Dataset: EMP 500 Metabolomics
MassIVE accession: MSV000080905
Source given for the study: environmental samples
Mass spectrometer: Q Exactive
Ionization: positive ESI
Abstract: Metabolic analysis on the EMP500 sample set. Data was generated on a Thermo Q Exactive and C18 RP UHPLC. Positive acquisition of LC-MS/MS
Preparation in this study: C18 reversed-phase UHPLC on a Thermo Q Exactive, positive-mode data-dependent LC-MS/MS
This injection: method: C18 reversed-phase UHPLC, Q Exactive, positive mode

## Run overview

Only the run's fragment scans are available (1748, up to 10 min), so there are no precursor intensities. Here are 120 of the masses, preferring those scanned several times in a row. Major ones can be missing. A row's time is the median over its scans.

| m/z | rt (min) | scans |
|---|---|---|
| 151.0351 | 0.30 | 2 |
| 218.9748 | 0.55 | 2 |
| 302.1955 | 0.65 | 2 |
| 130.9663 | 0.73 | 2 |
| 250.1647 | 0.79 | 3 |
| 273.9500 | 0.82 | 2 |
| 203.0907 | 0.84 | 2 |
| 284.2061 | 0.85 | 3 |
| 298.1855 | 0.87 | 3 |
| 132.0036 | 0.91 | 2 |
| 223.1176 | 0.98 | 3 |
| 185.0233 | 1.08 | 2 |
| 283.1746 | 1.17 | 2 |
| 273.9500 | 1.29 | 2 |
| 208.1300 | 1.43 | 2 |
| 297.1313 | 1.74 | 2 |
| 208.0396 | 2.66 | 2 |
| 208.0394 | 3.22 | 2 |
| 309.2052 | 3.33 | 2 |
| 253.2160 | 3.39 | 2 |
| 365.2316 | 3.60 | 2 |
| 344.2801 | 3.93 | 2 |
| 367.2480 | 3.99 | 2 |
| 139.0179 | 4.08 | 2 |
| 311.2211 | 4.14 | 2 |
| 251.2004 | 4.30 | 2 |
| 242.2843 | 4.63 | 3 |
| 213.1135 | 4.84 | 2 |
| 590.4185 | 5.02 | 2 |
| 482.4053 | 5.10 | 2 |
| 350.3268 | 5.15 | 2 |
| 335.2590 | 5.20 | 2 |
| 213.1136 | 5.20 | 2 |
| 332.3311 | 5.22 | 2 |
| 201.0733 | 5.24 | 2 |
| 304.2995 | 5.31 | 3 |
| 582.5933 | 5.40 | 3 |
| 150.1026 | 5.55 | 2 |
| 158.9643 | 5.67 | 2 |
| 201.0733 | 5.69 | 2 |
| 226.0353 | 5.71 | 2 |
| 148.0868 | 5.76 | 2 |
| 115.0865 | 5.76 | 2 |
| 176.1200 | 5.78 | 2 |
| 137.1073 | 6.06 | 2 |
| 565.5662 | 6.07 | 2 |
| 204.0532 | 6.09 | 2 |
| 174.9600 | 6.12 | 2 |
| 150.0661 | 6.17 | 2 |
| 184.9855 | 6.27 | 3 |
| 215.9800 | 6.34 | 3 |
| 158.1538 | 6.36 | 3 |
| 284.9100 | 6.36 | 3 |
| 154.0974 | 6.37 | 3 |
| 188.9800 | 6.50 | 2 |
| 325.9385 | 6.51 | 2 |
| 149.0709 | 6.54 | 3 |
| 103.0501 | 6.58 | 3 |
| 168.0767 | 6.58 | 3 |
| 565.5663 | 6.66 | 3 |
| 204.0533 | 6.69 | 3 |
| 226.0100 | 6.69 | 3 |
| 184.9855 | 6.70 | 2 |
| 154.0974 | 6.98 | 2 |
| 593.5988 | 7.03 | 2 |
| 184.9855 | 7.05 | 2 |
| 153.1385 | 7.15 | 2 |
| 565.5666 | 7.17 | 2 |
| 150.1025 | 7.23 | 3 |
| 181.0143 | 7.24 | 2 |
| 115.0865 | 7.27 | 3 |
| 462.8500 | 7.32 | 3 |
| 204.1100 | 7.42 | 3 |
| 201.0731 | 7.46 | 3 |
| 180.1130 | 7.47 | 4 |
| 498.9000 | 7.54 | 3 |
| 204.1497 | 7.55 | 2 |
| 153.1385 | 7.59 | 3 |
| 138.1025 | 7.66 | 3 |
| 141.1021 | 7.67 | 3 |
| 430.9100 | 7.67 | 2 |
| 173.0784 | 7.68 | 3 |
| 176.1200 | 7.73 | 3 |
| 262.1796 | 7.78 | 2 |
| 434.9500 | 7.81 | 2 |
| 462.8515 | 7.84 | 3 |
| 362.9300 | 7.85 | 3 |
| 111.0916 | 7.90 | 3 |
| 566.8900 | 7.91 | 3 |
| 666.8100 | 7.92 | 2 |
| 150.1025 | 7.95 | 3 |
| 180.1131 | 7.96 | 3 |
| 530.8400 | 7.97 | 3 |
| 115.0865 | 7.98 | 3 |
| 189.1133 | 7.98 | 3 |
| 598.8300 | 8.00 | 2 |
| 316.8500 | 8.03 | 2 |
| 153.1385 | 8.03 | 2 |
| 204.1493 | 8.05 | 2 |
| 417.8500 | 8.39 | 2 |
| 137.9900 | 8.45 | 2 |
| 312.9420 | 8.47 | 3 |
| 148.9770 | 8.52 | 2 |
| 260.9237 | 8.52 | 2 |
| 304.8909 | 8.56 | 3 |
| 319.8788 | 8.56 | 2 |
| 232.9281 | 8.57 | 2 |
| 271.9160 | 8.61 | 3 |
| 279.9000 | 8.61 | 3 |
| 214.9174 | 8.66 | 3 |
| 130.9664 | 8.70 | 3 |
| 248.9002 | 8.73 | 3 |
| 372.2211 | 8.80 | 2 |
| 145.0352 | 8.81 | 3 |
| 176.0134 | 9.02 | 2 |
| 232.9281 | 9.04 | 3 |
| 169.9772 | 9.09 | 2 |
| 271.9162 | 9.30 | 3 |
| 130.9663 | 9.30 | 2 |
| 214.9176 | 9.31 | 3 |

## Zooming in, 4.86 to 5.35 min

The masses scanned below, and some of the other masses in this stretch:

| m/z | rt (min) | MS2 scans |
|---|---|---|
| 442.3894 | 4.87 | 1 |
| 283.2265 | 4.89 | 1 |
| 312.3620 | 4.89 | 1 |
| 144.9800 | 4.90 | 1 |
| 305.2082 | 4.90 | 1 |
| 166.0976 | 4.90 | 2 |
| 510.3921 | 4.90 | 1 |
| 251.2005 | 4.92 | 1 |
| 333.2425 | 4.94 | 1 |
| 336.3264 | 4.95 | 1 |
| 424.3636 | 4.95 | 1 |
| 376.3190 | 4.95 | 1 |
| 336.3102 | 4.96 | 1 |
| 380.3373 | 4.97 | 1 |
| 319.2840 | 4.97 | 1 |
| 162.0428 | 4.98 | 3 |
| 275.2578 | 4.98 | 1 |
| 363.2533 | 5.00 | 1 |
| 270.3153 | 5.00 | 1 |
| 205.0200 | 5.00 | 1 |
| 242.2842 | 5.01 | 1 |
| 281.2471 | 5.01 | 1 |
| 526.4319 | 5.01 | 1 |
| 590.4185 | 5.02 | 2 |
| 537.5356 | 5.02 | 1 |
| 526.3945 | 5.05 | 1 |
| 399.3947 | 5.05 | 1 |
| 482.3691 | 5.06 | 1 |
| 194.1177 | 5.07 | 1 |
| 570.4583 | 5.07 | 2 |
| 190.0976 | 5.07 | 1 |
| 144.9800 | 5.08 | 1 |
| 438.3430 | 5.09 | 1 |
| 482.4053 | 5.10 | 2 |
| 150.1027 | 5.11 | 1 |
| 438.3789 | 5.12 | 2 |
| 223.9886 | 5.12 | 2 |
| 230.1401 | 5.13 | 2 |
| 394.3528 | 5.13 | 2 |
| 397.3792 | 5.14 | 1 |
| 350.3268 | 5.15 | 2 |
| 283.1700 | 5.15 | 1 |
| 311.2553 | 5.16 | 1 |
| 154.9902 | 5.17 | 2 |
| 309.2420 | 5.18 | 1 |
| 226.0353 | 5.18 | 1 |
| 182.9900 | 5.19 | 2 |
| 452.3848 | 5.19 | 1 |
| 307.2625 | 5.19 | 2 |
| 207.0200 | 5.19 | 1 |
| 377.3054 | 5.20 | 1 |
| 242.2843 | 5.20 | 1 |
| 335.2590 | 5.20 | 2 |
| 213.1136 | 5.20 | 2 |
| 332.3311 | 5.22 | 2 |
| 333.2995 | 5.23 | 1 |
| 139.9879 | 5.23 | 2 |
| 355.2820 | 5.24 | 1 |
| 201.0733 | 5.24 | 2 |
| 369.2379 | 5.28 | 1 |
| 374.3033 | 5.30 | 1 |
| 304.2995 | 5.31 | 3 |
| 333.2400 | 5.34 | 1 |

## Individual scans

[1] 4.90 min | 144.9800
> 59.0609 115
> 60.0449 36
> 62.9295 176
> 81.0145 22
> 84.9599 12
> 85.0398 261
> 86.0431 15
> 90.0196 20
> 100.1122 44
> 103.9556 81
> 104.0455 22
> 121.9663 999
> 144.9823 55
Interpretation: No annotation.

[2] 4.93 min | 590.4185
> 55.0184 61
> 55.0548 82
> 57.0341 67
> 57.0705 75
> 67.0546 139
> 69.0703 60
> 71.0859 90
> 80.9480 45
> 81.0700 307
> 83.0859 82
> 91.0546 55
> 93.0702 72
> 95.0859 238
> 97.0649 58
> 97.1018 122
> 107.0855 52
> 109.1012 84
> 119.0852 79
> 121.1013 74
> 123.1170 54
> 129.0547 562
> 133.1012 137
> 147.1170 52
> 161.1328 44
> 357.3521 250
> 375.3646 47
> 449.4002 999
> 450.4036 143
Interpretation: Tentative composition C31H61NO7P+. (p = 0.90). Likely class: Glycerophospholipids.
Peak formulas, by exact mass: 449.4002 C29H53O3+ | 375.3646 C26H47O+ | 357.3521 C26H45+ | 161.1328 C12H17+ | 147.1170 C11H15+ | 133.1012 C10H13+ | 129.0547 C6H9O3+ | 123.1170 C9H15+ | 121.1013 C9H13+ | 119.0852 C9H11+ | 109.1012 C8H13+ | 107.0855 C8H11+ | 97.1018 C7H13+ | 97.0649 C6H9O+ | 95.0859 C7H11+ | 93.0702 C7H9+ | 91.0546 C7H7+ | 83.0859 C6H11+ | 81.0700 C6H9+ | 71.0859 C5H11+ | 69.0703 C5H9+ | 67.0546 C5H7+ | 57.0705 C4H9+ | 57.0341 C3H5O+ | 55.0548 C4H7+ | 55.0184 C3H3O+

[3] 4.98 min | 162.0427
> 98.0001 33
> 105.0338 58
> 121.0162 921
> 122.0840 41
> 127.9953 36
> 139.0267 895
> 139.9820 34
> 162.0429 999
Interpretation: Probably not a sample metabolite as such: calcium adduct ion, CaC2H10N4O2+. (p = 0.67)

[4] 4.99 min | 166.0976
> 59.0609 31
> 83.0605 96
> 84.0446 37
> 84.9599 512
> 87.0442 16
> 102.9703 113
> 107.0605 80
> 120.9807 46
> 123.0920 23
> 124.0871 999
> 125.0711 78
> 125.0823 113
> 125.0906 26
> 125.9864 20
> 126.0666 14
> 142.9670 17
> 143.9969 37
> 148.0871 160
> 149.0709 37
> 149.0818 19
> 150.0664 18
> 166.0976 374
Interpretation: Tentative composition C8H12N3O+. (p = 0.68).
Peak formulas, by exact mass: 166.0976 C8H12N3O+ (precursor) | 148.0871 C8H10N3+ (H2O lost) | 125.0711 C6H9N2O+ (C2H3N lost) | 124.0871 C6H10N3+ (C2H2O lost) | 107.0605 C6H7N2+ (C2H5NO lost) | 83.0605 C4H7N2+ (C4H5NO lost)
Candidates for C8H11N3O [M+H]+, with the chance of each: N-(4,6-dimethylpyrimidin-2-yl)acetamide, CC(=O)Nc1nc(C)cc(C)n1 (0.04) | 1-(4,6-dimethyl-1,3,5-triazin-2-yl)propan-2-one, CC(=O)Cc1nc(C)nc(C)n1 (0.03) | N-(2,6-dimethylpyrimidin-4-yl)acetamide, CC(=O)Nc1cc(C)nc(C)n1 (in silico) (0.03) | other (0.90)

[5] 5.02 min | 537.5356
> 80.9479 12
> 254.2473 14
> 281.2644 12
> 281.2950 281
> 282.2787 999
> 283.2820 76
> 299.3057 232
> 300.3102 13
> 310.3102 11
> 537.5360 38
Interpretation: [M+H]+ of C34H68N2O2; a weak lead is N-[2-(hexadecanoylamino)ethyl]hexadecanamide, CCCCCCCCCCCCCCCC(=O)NCCNC(=O)CCCCCCCCCCCCCCC or something close to it. (p = 0.68). Likely class: Fatty Acyls.
Peak formulas, by exact mass: 537.5360 C34H69N2O2+ (precursor) | 299.3057 C18H39N2O+ | 282.2787 C18H36NO+ | 281.2950 C18H37N2+

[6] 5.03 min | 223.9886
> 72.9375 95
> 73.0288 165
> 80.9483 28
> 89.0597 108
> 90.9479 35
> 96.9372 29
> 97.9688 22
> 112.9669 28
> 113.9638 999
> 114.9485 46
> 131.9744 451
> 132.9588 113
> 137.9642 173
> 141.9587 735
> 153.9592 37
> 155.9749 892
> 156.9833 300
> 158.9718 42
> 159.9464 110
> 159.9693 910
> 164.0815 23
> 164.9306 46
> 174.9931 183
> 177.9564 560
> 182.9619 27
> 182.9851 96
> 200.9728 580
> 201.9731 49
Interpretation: Reads as inorganic or metal-containing ion. (p = 0.80)

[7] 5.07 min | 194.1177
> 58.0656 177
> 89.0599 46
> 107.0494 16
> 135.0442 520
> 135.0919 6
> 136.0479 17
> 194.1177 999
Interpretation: C11H16NO2+; most likely C11H16NO2 as [M]+. No structure assigned. (p = 0.88).
Peak formulas, by exact mass: 194.1177 C11H16NO2+ (precursor) | 135.0442 C8H7O2+ (C3H9N lost) | 58.0656 C3H8N+
Candidates for C11H16NO2 [M]+, with the chance of each: (4-carboxyphenyl)methyl-trimethylazanium, C[N+](C)(C)Cc1ccc(C(=O)O)cc1 (0.57) | (3-carboxyphenyl)methyl-trimethylazanium, C[N+](C)(C)Cc1cccc(C(=O)O)c1 (0.06) | other (0.37)

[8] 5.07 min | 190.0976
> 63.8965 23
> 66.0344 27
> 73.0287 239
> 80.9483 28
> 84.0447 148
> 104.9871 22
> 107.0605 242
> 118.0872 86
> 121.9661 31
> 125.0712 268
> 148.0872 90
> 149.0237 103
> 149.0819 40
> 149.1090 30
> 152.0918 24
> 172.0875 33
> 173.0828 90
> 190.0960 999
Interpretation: Neutral losses: H2O to 172.0875, C2H2O to 148.0872. Fragments with one fitting formula: 118.0872 C5H12NO2+, 107.0605 C6H7N2+, 84.0447 C4H6NO+, 66.0344 C4H4N+. Often a marker: 84.0447 (glutamate or glutamine fragment); isomers are possible.

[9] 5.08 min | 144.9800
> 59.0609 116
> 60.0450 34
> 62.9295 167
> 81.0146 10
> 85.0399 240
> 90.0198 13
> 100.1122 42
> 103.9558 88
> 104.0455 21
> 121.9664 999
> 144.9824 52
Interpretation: Reads as inorganic or metal-containing ion. This scan alone may not settle the call. (p = 0.65)

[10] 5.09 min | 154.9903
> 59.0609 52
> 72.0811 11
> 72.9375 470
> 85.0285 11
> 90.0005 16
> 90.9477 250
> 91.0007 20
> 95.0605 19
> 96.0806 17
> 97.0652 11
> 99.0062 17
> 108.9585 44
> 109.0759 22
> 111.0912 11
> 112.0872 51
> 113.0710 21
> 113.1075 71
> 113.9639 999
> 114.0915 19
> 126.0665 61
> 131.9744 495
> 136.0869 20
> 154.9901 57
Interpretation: Reads as inorganic or metal-containing ion. (p = 0.80)

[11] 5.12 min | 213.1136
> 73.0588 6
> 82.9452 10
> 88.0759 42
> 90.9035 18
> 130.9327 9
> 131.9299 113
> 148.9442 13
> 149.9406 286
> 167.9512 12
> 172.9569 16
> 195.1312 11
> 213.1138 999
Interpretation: Reads as inorganic or metal-containing ion. (p = 0.80)

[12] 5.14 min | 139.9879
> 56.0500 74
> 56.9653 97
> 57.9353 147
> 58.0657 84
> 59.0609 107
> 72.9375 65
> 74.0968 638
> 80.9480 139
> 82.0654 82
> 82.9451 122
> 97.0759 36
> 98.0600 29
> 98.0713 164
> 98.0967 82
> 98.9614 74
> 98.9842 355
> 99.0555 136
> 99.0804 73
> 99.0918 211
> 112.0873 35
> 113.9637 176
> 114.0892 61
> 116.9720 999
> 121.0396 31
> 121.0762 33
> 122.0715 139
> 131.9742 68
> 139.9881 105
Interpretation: Reads as inorganic or metal-containing ion. This scan alone may not settle the call. (p = 0.78)

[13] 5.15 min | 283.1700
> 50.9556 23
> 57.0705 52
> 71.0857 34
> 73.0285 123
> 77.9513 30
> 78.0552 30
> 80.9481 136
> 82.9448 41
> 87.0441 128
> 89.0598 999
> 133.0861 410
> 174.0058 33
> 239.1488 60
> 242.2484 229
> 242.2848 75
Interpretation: Fragments with one fitting formula: 89.0598 C4H9O2+, 87.0441 C4H7O2+, 73.0285 C3H5O2+, 57.0705 C4H9+. Often a marker: 89.0598 (polyethylene glycol unit); isomers are possible.

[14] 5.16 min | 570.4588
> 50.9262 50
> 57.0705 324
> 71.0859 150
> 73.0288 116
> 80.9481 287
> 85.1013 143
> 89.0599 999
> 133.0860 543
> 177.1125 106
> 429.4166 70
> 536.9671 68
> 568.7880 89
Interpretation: [M+NH4]+ of C29H60O9; a weak lead is CCCCCCCCCCCCCOCCOCCOCCOCCOCCOCCOCCOCCO or something close to it. (p = 0.53). Likely class: Organooxygen compounds.
Peak formulas, by exact mass: 177.1125 C8H17O4+ | 133.0860 C6H13O3+ | 89.0599 C4H9O2+ | 85.1013 C6H13+ | 73.0288 C3H5O2+ | 71.0859 C5H11+ | 57.0705 C4H9+

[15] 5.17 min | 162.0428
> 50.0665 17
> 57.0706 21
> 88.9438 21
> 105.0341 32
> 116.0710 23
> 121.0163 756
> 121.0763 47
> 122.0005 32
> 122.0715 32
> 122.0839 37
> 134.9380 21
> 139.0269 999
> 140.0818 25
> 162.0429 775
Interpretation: Probably not a sample metabolite as such: calcium adduct ion, CaC2H10N4O2+. (p = 0.67)

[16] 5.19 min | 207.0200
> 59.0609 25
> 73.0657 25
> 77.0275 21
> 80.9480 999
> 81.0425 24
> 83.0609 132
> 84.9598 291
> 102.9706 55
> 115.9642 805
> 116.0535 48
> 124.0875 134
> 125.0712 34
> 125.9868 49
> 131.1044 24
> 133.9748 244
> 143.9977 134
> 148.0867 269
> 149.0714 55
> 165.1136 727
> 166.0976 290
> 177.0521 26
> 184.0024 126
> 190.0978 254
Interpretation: Unassigned.

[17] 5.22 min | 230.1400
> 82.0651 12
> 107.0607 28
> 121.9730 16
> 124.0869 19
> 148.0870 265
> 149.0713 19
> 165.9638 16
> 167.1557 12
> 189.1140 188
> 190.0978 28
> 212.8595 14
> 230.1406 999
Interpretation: Tentative composition C12H16N5+. (p = 0.66).
Peak formulas, by exact mass: 230.1406 C12H16N5+ (precursor) | 189.1140 C10H13N4+ (C2H3N lost) | 148.0870 C8H10N3+ (C4H6N2 lost) | 124.0869 C6H10N3+ | 107.0607 C6H7N2+ | 82.0651 C5H8N+

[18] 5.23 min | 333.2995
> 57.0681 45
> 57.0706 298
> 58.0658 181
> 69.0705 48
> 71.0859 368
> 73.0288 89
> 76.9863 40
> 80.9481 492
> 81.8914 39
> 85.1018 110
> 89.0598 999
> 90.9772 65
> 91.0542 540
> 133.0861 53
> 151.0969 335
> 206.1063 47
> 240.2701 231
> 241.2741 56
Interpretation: [M+H]+ of C19H40O4; a weak lead is 2-[2-(2-tridecoxyethoxy)ethoxy]ethanol, CCCCCCCCCCCCCOCCOCCOCCO or something close to it. (p = 0.52).
Peak formulas, by exact mass: 151.0969 C6H15O4+ | 91.0542 C7H7+ | 85.1018 C6H13+ | 73.0288 C3H5O2+ | 71.0859 C5H11+ | 69.0705 C5H9+ | 57.0706 C4H9+

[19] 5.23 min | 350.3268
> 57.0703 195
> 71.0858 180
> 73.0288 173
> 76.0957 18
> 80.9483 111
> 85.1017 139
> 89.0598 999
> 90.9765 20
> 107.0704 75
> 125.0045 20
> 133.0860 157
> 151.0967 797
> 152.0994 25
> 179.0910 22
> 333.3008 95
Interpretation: Elutes with scan 18, and the two masses fit one molecule, C19H40O4, as [M+H]+ there and [M+NH4]+ here. [M+NH4]+ of C19H40O4; a weak lead is 2-[2-(2-tridecoxyethoxy)ethoxy]ethanol, CCCCCCCCCCCCCOCCOCCOCCO or something close to it. (p = 0.57). Likely class: Organooxygen compounds.
Peak formulas, by exact mass: 333.3008 C19H41O4+ (NH3 lost) | 151.0967 C6H15O4+ | 107.0704 C4H11O3+ | 85.1017 C6H13+ | 73.0288 C3H5O2+ | 71.0858 C5H11+ | 57.0703 C4H9+

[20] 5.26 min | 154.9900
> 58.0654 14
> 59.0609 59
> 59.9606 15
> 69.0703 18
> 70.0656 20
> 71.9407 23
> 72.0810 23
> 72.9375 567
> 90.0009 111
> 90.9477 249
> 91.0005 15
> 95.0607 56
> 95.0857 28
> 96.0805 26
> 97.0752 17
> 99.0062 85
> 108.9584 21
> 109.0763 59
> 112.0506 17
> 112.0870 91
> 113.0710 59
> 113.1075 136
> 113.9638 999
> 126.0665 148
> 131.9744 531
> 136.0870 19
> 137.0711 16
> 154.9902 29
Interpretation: Reads as inorganic or metal-containing ion. (p = 0.80)

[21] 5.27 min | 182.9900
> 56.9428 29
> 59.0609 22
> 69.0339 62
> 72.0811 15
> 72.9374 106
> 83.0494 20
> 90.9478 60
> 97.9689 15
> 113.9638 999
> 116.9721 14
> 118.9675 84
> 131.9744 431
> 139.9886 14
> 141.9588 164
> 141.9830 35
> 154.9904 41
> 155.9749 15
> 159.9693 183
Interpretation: Reads as inorganic or metal-containing ion. This scan alone may not settle the call. (p = 0.78)

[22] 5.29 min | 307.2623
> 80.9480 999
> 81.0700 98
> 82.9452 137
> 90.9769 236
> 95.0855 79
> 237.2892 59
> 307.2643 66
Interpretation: Tentative composition C20H35O2+. This scan alone may not settle the call. Some main peaks are unassigned, so the spectrum may be mixed.

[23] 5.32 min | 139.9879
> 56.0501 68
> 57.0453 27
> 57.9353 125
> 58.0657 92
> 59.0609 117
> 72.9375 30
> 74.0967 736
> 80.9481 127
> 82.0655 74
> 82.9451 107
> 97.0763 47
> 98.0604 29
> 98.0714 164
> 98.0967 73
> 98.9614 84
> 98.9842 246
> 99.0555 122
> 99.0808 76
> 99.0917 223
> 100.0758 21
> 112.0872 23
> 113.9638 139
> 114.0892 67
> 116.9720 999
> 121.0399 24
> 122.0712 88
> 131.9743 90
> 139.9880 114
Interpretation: Reads as inorganic or metal-containing ion. This scan alone may not settle the call. (p = 0.78)

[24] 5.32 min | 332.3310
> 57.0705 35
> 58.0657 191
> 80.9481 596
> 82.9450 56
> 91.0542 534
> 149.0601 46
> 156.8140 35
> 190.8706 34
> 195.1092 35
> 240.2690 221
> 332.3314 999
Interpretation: Benzyl-dimethyl-tetradecylammonium, CCCCCCCCCCCCCC[N+](C)(C)Cc1ccccc1 or a close isomer (C23H42N, [M]+). (p = 0.98). Likely class: Benzene and substituted derivatives.
Peak formulas, by exact mass: 332.3314 C23H42N+ (precursor) | 240.2690 C16H34N+ (C7H8 lost) | 91.0542 C7H7+ | 58.0657 C3H8N+ | 57.0705 C4H9+

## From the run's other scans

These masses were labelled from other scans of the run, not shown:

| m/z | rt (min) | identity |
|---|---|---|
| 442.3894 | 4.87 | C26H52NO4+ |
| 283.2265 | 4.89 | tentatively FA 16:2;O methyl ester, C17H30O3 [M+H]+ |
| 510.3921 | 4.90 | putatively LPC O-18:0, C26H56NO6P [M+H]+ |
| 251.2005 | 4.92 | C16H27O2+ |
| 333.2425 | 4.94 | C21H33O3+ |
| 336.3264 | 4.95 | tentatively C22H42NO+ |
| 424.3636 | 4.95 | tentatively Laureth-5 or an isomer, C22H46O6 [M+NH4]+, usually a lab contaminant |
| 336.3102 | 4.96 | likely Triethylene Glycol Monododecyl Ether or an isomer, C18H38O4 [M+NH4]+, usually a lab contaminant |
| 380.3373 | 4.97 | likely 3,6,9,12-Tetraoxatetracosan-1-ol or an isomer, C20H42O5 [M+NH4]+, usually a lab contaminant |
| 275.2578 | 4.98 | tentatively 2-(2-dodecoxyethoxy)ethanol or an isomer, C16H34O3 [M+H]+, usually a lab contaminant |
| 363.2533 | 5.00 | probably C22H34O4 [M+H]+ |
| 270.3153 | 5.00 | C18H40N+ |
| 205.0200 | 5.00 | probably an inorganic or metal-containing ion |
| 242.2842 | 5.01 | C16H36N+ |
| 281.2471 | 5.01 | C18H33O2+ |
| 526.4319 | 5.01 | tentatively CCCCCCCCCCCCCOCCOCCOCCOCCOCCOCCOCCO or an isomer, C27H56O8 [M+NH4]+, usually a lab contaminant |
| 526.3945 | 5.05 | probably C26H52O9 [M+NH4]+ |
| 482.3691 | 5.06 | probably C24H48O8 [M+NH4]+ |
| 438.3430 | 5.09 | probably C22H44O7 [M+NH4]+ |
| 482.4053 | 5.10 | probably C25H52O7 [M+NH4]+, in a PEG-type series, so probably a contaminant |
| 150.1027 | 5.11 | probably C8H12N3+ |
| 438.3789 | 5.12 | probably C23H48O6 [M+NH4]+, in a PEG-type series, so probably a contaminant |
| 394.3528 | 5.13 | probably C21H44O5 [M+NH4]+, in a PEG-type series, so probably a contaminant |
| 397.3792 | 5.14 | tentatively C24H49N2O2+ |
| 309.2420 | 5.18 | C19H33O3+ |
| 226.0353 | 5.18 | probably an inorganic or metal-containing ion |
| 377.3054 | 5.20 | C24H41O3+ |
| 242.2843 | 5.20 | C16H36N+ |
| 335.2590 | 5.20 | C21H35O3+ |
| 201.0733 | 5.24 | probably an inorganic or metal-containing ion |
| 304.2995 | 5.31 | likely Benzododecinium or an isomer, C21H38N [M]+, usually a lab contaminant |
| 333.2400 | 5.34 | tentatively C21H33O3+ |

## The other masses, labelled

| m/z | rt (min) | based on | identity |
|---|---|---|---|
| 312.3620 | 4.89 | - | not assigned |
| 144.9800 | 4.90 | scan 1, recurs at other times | not assigned (perhaps background, or a peak's tail) |
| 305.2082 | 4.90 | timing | probably [M+Na]+ of the molecule that gives 283.2265 (tentatively FA 16:2;O methyl ester) |
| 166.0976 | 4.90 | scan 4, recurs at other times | tentatively C8H12N3O+ (perhaps background, or a peak's tail) |
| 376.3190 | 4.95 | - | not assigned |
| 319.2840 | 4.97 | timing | probably [M+H]+ of the molecule that gives 336.3102 (likely Triethylene Glycol Monododecyl Ether or an isomer), usually a lab contaminant |
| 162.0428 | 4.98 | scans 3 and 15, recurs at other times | probably a calcium adduct ion (perhaps background, or a peak's tail) |
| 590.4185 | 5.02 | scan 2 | tentatively C31H61NO7P+ |
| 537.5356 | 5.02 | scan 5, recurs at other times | tentatively N-[2-(hexadecanoylamino)ethyl]hexadecanamide or an isomer, C34H68N2O2 [M+H]+, usually a lab contaminant (perhaps background, or a peak's tail) |
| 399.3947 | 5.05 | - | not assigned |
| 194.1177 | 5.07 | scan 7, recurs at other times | probably C11H16NO2 [M]+ (perhaps background, or a peak's tail) |
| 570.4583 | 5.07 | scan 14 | tentatively CCCCCCCCCCCCCOCCOCCOCCOCCOCCOCCOCCOCCO or an isomer, C29H60O9 [M+NH4]+, usually a lab contaminant |
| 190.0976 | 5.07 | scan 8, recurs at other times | not assigned (perhaps background, or a peak's tail) |
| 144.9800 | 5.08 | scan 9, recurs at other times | probably an inorganic or metal-containing ion (perhaps background, or a peak's tail) |
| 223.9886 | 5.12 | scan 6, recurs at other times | probably an inorganic or metal-containing ion (perhaps background, or a peak's tail) |
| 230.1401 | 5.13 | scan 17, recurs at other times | tentatively C12H16N5+ (perhaps background, or a peak's tail) |
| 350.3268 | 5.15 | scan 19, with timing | probably [M+NH4]+ of the molecule that gives 333.2995 (tentatively 2-[2-(2-tridecoxyethoxy)ethoxy]ethanol or an isomer), usually a lab contaminant |
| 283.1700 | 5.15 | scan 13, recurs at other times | not assigned (perhaps background, or a peak's tail) |
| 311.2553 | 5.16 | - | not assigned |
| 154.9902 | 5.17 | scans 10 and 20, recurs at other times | probably an inorganic or metal-containing ion (perhaps background, or a peak's tail) |
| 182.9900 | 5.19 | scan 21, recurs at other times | probably an inorganic or metal-containing ion (perhaps background, or a peak's tail) |
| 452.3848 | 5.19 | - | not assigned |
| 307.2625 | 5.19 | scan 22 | tentatively C20H35O2+ (the spectrum may be mixed) |
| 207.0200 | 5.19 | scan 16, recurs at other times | not assigned (perhaps background, or a peak's tail) |
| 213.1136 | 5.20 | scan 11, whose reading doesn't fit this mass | not assigned |
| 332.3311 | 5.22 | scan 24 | Benzyl-dimethyl-tetradecylammonium or an isomer, C23H42N [M]+, usually a lab contaminant |
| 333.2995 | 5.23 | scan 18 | tentatively 2-[2-(2-tridecoxyethoxy)ethoxy]ethanol or an isomer, C19H40O4 [M+H]+, usually a lab contaminant |
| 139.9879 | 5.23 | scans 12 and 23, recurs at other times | probably an inorganic or metal-containing ion (perhaps background, or a peak's tail) |
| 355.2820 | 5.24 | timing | probably [M+Na]+ of the molecule that gives 333.2995 (tentatively 2-[2-(2-tridecoxyethoxy)ethoxy]ethanol or an isomer), usually a lab contaminant |
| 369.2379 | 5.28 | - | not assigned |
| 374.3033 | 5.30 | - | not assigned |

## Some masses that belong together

- At 4.89 min, 2 masses probably come from one molecule, tentatively FA 16:2;O methyl ester (C17H30O3): 283.2265 [M+H]+ and 305.2082 [M+Na]+.
- At 4.96 min, 2 masses probably come from one molecule, likely Triethylene Glycol Monododecyl Ether or an isomer (C18H38O4), usually a lab contaminant: 336.3102 [M+NH4]+ and 319.2840 [M+H]+.
- At 5.23 min, 3 masses probably come from one molecule, tentatively 2-[2-(2-tridecoxyethoxy)ethoxy]ethanol or an isomer (C19H40O4), usually a lab contaminant: 333.2995 [M+H]+, 355.2820 [M+Na]+ and 350.3268 [M+NH4]+.